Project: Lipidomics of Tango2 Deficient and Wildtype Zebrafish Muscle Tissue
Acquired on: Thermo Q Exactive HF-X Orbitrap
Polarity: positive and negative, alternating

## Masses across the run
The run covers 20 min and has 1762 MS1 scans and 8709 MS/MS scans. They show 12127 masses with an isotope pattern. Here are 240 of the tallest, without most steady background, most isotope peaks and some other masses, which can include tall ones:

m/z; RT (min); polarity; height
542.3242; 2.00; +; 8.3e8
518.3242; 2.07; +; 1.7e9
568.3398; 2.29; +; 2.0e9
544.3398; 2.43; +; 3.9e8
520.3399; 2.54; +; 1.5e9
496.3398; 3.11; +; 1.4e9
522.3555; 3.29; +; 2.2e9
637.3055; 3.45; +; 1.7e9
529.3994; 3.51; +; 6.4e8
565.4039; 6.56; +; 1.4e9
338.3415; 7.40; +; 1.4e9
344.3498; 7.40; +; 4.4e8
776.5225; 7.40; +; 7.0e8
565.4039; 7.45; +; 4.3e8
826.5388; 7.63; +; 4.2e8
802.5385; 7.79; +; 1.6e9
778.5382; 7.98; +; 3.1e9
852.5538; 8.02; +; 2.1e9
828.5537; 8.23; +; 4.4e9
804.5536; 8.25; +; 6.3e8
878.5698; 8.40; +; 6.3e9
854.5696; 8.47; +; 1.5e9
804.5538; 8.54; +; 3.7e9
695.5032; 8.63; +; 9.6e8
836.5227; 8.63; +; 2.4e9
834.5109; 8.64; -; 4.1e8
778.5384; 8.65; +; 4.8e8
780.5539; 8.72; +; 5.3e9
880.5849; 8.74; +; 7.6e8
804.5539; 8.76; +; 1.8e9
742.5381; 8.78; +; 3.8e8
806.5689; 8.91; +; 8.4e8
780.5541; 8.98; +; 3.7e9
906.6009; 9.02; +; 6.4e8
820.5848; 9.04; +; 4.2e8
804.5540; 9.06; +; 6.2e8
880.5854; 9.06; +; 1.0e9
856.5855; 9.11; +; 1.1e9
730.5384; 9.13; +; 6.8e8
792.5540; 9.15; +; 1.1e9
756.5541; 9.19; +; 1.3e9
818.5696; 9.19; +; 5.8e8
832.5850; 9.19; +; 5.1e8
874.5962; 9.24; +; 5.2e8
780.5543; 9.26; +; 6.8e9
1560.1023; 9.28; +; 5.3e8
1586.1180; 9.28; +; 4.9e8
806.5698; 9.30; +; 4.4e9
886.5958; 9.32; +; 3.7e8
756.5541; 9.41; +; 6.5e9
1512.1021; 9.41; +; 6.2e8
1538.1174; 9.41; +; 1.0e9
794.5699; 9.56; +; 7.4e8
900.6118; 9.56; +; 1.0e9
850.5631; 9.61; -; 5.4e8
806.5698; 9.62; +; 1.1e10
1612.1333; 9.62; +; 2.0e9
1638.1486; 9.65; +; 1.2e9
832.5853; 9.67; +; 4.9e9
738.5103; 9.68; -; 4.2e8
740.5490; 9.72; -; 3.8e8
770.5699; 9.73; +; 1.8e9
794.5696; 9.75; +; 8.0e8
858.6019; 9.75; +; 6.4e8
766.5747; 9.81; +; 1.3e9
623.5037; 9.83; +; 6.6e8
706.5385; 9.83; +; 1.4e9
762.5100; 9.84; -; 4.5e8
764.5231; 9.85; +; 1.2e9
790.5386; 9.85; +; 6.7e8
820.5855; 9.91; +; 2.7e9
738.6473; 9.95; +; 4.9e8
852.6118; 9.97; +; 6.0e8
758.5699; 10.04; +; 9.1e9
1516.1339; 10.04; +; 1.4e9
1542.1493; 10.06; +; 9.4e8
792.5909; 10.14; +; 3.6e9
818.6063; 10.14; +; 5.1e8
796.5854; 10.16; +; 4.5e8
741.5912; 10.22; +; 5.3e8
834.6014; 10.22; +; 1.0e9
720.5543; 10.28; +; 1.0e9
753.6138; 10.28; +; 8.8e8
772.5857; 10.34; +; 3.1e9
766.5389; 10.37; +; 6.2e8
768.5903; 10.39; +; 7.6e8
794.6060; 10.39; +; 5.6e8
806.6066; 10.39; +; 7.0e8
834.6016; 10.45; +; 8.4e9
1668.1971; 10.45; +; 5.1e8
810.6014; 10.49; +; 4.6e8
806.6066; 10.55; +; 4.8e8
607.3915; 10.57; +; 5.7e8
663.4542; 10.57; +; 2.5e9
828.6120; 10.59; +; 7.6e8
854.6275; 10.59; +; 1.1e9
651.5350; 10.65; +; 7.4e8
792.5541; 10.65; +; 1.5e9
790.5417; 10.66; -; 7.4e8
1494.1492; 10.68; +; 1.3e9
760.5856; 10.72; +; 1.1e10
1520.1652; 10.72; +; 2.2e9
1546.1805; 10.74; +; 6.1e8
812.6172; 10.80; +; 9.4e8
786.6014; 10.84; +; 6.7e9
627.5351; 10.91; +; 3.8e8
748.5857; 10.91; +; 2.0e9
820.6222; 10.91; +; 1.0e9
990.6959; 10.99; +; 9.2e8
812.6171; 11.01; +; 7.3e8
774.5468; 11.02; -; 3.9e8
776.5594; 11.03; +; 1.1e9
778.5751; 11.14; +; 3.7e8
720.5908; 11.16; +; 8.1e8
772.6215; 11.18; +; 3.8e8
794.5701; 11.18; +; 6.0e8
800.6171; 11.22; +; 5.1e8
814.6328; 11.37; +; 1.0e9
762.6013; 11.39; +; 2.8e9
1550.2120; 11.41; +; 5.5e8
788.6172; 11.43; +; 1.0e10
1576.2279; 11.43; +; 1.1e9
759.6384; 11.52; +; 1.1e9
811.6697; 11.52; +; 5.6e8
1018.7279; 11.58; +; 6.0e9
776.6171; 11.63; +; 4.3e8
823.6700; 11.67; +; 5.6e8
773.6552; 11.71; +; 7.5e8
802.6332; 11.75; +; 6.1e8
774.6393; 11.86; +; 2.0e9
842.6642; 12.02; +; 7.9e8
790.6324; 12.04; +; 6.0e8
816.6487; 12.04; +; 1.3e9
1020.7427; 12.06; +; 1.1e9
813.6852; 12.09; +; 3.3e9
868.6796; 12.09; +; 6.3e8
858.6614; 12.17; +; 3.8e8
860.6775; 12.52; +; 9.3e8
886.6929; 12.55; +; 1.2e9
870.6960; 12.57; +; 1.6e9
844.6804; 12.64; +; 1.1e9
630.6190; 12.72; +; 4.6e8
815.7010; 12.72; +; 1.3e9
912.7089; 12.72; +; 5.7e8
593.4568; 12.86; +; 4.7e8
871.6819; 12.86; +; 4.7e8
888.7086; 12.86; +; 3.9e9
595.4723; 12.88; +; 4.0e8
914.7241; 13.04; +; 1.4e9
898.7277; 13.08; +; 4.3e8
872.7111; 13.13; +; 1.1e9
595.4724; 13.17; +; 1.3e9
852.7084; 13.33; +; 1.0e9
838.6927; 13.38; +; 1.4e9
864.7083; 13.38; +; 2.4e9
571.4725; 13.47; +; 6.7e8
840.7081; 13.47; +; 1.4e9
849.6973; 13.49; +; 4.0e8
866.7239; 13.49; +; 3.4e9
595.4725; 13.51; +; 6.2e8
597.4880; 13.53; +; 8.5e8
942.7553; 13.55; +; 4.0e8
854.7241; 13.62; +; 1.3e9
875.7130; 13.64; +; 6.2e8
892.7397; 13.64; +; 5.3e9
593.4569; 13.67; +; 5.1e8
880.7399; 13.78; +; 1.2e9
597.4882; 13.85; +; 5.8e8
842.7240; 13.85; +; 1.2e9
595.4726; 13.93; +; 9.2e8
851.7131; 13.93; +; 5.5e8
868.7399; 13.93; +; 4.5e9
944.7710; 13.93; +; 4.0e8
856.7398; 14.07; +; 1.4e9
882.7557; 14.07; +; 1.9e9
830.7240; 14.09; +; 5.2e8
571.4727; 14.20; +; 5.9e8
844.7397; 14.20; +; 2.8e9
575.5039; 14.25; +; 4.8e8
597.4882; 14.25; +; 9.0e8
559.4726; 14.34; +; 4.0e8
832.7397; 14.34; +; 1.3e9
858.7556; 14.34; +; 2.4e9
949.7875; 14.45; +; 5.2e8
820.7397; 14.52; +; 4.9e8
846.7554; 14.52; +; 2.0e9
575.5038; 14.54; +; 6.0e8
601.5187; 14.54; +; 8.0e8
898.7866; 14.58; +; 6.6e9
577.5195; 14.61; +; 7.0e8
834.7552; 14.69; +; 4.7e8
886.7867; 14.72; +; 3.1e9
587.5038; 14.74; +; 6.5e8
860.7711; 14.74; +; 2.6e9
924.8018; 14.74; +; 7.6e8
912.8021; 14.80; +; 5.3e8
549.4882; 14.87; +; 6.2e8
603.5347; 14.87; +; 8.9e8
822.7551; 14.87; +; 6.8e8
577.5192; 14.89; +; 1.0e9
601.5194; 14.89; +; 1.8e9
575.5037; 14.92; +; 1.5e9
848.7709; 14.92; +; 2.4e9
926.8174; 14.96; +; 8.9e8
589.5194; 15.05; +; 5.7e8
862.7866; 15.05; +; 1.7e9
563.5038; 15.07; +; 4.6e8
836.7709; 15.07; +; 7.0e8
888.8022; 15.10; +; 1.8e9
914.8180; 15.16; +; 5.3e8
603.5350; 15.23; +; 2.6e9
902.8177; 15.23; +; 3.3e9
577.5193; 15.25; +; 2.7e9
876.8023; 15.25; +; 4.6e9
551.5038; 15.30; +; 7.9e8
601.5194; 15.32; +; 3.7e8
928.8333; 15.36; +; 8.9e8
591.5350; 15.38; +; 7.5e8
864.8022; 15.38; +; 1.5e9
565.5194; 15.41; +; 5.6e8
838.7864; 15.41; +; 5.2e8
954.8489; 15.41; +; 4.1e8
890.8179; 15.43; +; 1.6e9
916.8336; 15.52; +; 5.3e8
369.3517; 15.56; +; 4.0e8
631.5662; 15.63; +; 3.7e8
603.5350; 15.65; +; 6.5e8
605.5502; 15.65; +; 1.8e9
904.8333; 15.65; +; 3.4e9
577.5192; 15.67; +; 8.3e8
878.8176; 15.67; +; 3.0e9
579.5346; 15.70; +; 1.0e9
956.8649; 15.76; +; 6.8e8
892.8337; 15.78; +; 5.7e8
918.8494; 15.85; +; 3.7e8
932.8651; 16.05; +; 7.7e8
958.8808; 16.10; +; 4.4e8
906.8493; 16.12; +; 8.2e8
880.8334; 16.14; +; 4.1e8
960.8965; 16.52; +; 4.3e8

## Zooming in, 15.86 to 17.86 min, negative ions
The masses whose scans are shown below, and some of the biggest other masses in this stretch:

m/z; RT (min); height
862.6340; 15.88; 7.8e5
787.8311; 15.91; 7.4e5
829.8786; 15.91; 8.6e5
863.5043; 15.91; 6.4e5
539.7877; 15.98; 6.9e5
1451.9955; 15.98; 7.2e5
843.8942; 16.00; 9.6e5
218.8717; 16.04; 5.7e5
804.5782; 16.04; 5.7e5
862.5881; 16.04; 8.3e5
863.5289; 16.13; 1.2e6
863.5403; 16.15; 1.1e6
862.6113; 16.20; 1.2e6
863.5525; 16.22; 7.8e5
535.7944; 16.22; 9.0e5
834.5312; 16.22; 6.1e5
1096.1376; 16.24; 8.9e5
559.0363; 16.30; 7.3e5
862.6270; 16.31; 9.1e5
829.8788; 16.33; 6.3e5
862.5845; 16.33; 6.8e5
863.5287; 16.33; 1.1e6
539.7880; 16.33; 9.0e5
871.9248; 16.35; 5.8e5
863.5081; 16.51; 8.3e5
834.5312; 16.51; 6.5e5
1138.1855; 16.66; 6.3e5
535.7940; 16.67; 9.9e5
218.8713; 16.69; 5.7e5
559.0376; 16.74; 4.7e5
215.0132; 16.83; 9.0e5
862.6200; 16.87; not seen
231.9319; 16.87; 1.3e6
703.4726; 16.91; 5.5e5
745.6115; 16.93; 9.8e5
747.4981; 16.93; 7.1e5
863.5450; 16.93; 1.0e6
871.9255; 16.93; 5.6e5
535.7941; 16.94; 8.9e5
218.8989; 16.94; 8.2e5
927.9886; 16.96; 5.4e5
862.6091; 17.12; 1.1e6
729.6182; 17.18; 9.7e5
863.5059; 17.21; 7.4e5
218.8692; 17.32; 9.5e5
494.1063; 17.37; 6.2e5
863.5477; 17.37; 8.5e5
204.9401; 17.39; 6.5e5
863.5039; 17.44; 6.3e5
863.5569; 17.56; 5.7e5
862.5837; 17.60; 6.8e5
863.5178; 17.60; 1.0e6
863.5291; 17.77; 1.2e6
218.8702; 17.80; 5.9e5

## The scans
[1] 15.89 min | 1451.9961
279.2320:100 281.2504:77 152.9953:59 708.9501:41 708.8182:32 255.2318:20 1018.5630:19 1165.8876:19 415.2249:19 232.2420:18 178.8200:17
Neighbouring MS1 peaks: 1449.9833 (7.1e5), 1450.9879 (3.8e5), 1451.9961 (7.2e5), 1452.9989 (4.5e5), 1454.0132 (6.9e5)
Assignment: Tentative composition C81H145O17P2-. This scan alone may not settle the call.

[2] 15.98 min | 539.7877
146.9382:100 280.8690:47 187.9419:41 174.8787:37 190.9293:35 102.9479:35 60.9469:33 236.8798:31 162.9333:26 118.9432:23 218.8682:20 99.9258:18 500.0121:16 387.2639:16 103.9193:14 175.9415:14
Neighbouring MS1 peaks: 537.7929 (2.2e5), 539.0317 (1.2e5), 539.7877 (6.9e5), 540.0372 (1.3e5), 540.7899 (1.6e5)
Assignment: Likely inorganic or metal-containing ion. (p = 0.80)

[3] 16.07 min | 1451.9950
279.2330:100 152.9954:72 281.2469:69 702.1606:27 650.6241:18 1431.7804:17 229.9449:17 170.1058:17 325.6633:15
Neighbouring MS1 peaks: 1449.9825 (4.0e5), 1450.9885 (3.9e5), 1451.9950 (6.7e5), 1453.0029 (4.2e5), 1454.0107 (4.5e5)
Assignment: Tentative composition C81H145O17P2-.

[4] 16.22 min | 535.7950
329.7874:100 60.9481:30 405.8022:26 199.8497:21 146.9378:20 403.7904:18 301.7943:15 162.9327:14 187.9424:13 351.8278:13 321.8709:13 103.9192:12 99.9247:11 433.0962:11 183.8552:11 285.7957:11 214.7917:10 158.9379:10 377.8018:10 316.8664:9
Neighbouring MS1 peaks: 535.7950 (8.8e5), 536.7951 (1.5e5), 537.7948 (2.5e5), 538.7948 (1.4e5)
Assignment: Likely inorganic or metal-containing ion. (p = 0.80)

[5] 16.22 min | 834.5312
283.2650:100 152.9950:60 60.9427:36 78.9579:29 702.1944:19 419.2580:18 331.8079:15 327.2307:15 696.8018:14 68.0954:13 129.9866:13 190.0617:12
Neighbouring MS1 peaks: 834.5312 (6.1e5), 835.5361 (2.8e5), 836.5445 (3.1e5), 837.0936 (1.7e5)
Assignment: Tentative composition C46H77NO10P-.

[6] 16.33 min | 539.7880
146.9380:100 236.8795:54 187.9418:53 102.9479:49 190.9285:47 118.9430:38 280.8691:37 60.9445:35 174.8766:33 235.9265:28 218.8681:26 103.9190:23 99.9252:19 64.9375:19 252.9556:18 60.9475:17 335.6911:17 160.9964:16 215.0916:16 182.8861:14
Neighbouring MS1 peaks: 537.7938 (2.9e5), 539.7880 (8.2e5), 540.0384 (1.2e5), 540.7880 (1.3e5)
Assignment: Likely inorganic or metal-containing ion. (p = 0.80)

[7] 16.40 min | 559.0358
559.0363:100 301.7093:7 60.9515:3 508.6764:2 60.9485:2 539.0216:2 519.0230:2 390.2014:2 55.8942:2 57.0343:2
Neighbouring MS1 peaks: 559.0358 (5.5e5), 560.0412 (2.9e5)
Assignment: Likely inorganic or metal-containing ion. (p = 0.65)

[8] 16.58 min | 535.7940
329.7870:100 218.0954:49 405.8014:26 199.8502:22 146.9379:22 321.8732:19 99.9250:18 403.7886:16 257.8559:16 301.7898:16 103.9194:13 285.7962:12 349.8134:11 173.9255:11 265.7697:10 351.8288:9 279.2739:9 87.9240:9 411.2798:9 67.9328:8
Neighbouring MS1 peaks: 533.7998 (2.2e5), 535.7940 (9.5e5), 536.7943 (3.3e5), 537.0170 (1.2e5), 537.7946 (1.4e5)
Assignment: Likely inorganic or metal-containing ion. (p = 0.80)

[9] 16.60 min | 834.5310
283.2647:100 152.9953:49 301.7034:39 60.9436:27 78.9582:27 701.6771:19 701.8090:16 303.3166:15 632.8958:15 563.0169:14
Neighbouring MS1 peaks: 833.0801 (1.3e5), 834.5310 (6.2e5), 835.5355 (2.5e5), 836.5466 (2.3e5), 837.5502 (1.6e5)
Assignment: Tentative composition C46H77NO10P-.

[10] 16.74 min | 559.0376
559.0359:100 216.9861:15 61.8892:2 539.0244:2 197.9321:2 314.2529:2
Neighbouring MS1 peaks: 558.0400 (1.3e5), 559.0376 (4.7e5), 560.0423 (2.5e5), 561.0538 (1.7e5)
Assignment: Likely inorganic or metal-containing ion. (p = 0.65)

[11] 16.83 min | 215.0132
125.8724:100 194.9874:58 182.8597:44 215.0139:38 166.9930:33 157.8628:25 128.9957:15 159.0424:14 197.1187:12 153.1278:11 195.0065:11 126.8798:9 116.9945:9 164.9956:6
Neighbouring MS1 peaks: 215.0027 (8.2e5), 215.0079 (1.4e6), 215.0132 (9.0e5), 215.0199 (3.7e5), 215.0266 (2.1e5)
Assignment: Likely inorganic or metal-containing ion. (p = 0.80) The spectrum may be mixed.

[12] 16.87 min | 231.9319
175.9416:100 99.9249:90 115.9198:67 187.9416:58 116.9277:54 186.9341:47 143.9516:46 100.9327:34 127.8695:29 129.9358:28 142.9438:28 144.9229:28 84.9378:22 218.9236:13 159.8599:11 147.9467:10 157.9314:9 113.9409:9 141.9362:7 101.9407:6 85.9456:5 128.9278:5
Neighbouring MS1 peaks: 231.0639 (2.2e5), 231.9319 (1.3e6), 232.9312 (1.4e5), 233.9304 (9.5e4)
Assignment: Likely inorganic or metal-containing ion. (p = 0.80)

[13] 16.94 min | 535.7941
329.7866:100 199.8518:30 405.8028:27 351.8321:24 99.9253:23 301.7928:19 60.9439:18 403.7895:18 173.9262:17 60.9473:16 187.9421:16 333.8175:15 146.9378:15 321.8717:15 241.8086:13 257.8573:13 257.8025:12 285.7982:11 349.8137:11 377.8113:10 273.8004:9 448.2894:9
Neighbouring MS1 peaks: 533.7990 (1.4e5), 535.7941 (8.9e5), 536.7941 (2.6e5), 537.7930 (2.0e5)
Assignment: Likely inorganic or metal-containing ion. (p = 0.80)

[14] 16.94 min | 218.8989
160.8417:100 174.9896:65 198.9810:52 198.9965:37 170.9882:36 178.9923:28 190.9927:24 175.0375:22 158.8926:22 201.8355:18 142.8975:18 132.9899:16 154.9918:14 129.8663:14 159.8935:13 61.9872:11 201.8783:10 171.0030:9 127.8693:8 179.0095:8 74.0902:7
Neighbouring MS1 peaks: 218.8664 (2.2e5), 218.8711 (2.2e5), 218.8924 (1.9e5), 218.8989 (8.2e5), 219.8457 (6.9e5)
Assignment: Likely inorganic or metal-containing ion. (p = 0.80) The spectrum may be mixed.

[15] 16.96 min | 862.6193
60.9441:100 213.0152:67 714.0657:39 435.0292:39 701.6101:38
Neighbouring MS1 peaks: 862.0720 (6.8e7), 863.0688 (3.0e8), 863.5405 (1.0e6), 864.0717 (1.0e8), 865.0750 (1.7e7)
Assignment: Tentative composition C46H89NO11P-.

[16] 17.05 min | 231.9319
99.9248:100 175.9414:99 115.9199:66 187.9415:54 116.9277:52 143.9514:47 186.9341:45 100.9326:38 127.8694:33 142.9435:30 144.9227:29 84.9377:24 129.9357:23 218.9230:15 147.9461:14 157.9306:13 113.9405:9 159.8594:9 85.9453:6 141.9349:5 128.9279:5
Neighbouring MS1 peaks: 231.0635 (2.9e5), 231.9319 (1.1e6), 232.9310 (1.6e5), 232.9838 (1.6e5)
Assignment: Likely inorganic or metal-containing ion. (p = 0.80)

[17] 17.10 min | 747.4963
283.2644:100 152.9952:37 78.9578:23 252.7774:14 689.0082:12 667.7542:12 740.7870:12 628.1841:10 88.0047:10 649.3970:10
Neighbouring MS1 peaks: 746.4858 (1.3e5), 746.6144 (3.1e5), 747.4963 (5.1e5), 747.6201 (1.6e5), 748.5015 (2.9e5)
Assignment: C43H72O8P-; most likely C43H73O8P as [M-H]-. No structure assigned.

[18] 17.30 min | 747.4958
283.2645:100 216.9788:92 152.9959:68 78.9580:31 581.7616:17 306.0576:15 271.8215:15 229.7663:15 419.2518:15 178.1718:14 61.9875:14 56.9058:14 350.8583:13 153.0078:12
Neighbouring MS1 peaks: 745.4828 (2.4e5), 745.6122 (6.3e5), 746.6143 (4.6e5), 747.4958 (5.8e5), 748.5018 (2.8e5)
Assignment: Tentative composition C43H72O8P-. This scan alone may not settle the call.

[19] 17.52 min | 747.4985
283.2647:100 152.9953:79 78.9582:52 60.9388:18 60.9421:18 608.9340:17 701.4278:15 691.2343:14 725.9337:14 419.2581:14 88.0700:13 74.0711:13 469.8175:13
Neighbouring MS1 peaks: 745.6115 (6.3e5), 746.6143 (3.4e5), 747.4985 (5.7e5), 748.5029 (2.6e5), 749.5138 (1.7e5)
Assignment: C43H72O8P-; most likely C43H73O8P as [M-H]-. No structure assigned.

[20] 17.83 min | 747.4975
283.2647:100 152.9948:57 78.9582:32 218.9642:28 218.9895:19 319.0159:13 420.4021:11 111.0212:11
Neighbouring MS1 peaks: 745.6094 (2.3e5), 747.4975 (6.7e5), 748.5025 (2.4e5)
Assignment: C43H72O8P-; most likely C43H73O8P as [M-H]-. No structure assigned.

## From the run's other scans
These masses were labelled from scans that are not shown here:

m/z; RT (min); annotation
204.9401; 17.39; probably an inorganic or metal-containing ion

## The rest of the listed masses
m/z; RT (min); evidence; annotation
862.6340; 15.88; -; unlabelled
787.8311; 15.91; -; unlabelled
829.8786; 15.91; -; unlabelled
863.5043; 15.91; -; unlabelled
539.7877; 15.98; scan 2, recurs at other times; probably an inorganic or metal-containing ion (perhaps background, or a peak's tail)
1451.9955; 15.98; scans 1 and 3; tentatively C81H145O17P2-
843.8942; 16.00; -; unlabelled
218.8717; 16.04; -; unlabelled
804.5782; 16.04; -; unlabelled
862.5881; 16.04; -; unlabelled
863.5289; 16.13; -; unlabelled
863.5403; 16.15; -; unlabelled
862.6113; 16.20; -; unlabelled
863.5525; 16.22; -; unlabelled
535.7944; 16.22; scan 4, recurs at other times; probably an inorganic or metal-containing ion (perhaps background, or a peak's tail)
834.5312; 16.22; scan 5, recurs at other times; tentatively C46H77NO10P- (perhaps background, or a peak's tail)
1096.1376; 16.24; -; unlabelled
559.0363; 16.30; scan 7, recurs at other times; probably an inorganic or metal-containing ion (perhaps background, or a peak's tail)
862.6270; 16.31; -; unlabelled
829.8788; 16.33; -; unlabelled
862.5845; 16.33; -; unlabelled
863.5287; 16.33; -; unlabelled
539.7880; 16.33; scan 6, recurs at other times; probably an inorganic or metal-containing ion (perhaps background, or a peak's tail)
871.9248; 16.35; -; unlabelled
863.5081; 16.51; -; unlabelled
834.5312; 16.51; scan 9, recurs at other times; tentatively C46H77NO10P- (perhaps background, or a peak's tail)
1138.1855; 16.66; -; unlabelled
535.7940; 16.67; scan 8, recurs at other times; probably an inorganic or metal-containing ion (perhaps background, or a peak's tail)
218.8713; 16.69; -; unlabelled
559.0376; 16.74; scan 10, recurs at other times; probably an inorganic or metal-containing ion (perhaps background, or a peak's tail)
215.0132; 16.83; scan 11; probably an inorganic or metal-containing ion
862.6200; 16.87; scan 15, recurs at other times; tentatively C46H89NO11P- (not in the survey scan, so doubtful) (perhaps background, or a peak's tail)
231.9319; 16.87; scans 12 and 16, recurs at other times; probably an inorganic or metal-containing ion (perhaps background, or a peak's tail)
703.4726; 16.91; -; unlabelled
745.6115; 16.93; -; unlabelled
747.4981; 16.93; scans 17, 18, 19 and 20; probably C43H73O8P [M-H]-
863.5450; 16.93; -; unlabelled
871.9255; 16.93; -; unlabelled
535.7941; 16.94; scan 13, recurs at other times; probably an inorganic or metal-containing ion (perhaps background, or a peak's tail)
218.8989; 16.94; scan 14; probably an inorganic or metal-containing ion
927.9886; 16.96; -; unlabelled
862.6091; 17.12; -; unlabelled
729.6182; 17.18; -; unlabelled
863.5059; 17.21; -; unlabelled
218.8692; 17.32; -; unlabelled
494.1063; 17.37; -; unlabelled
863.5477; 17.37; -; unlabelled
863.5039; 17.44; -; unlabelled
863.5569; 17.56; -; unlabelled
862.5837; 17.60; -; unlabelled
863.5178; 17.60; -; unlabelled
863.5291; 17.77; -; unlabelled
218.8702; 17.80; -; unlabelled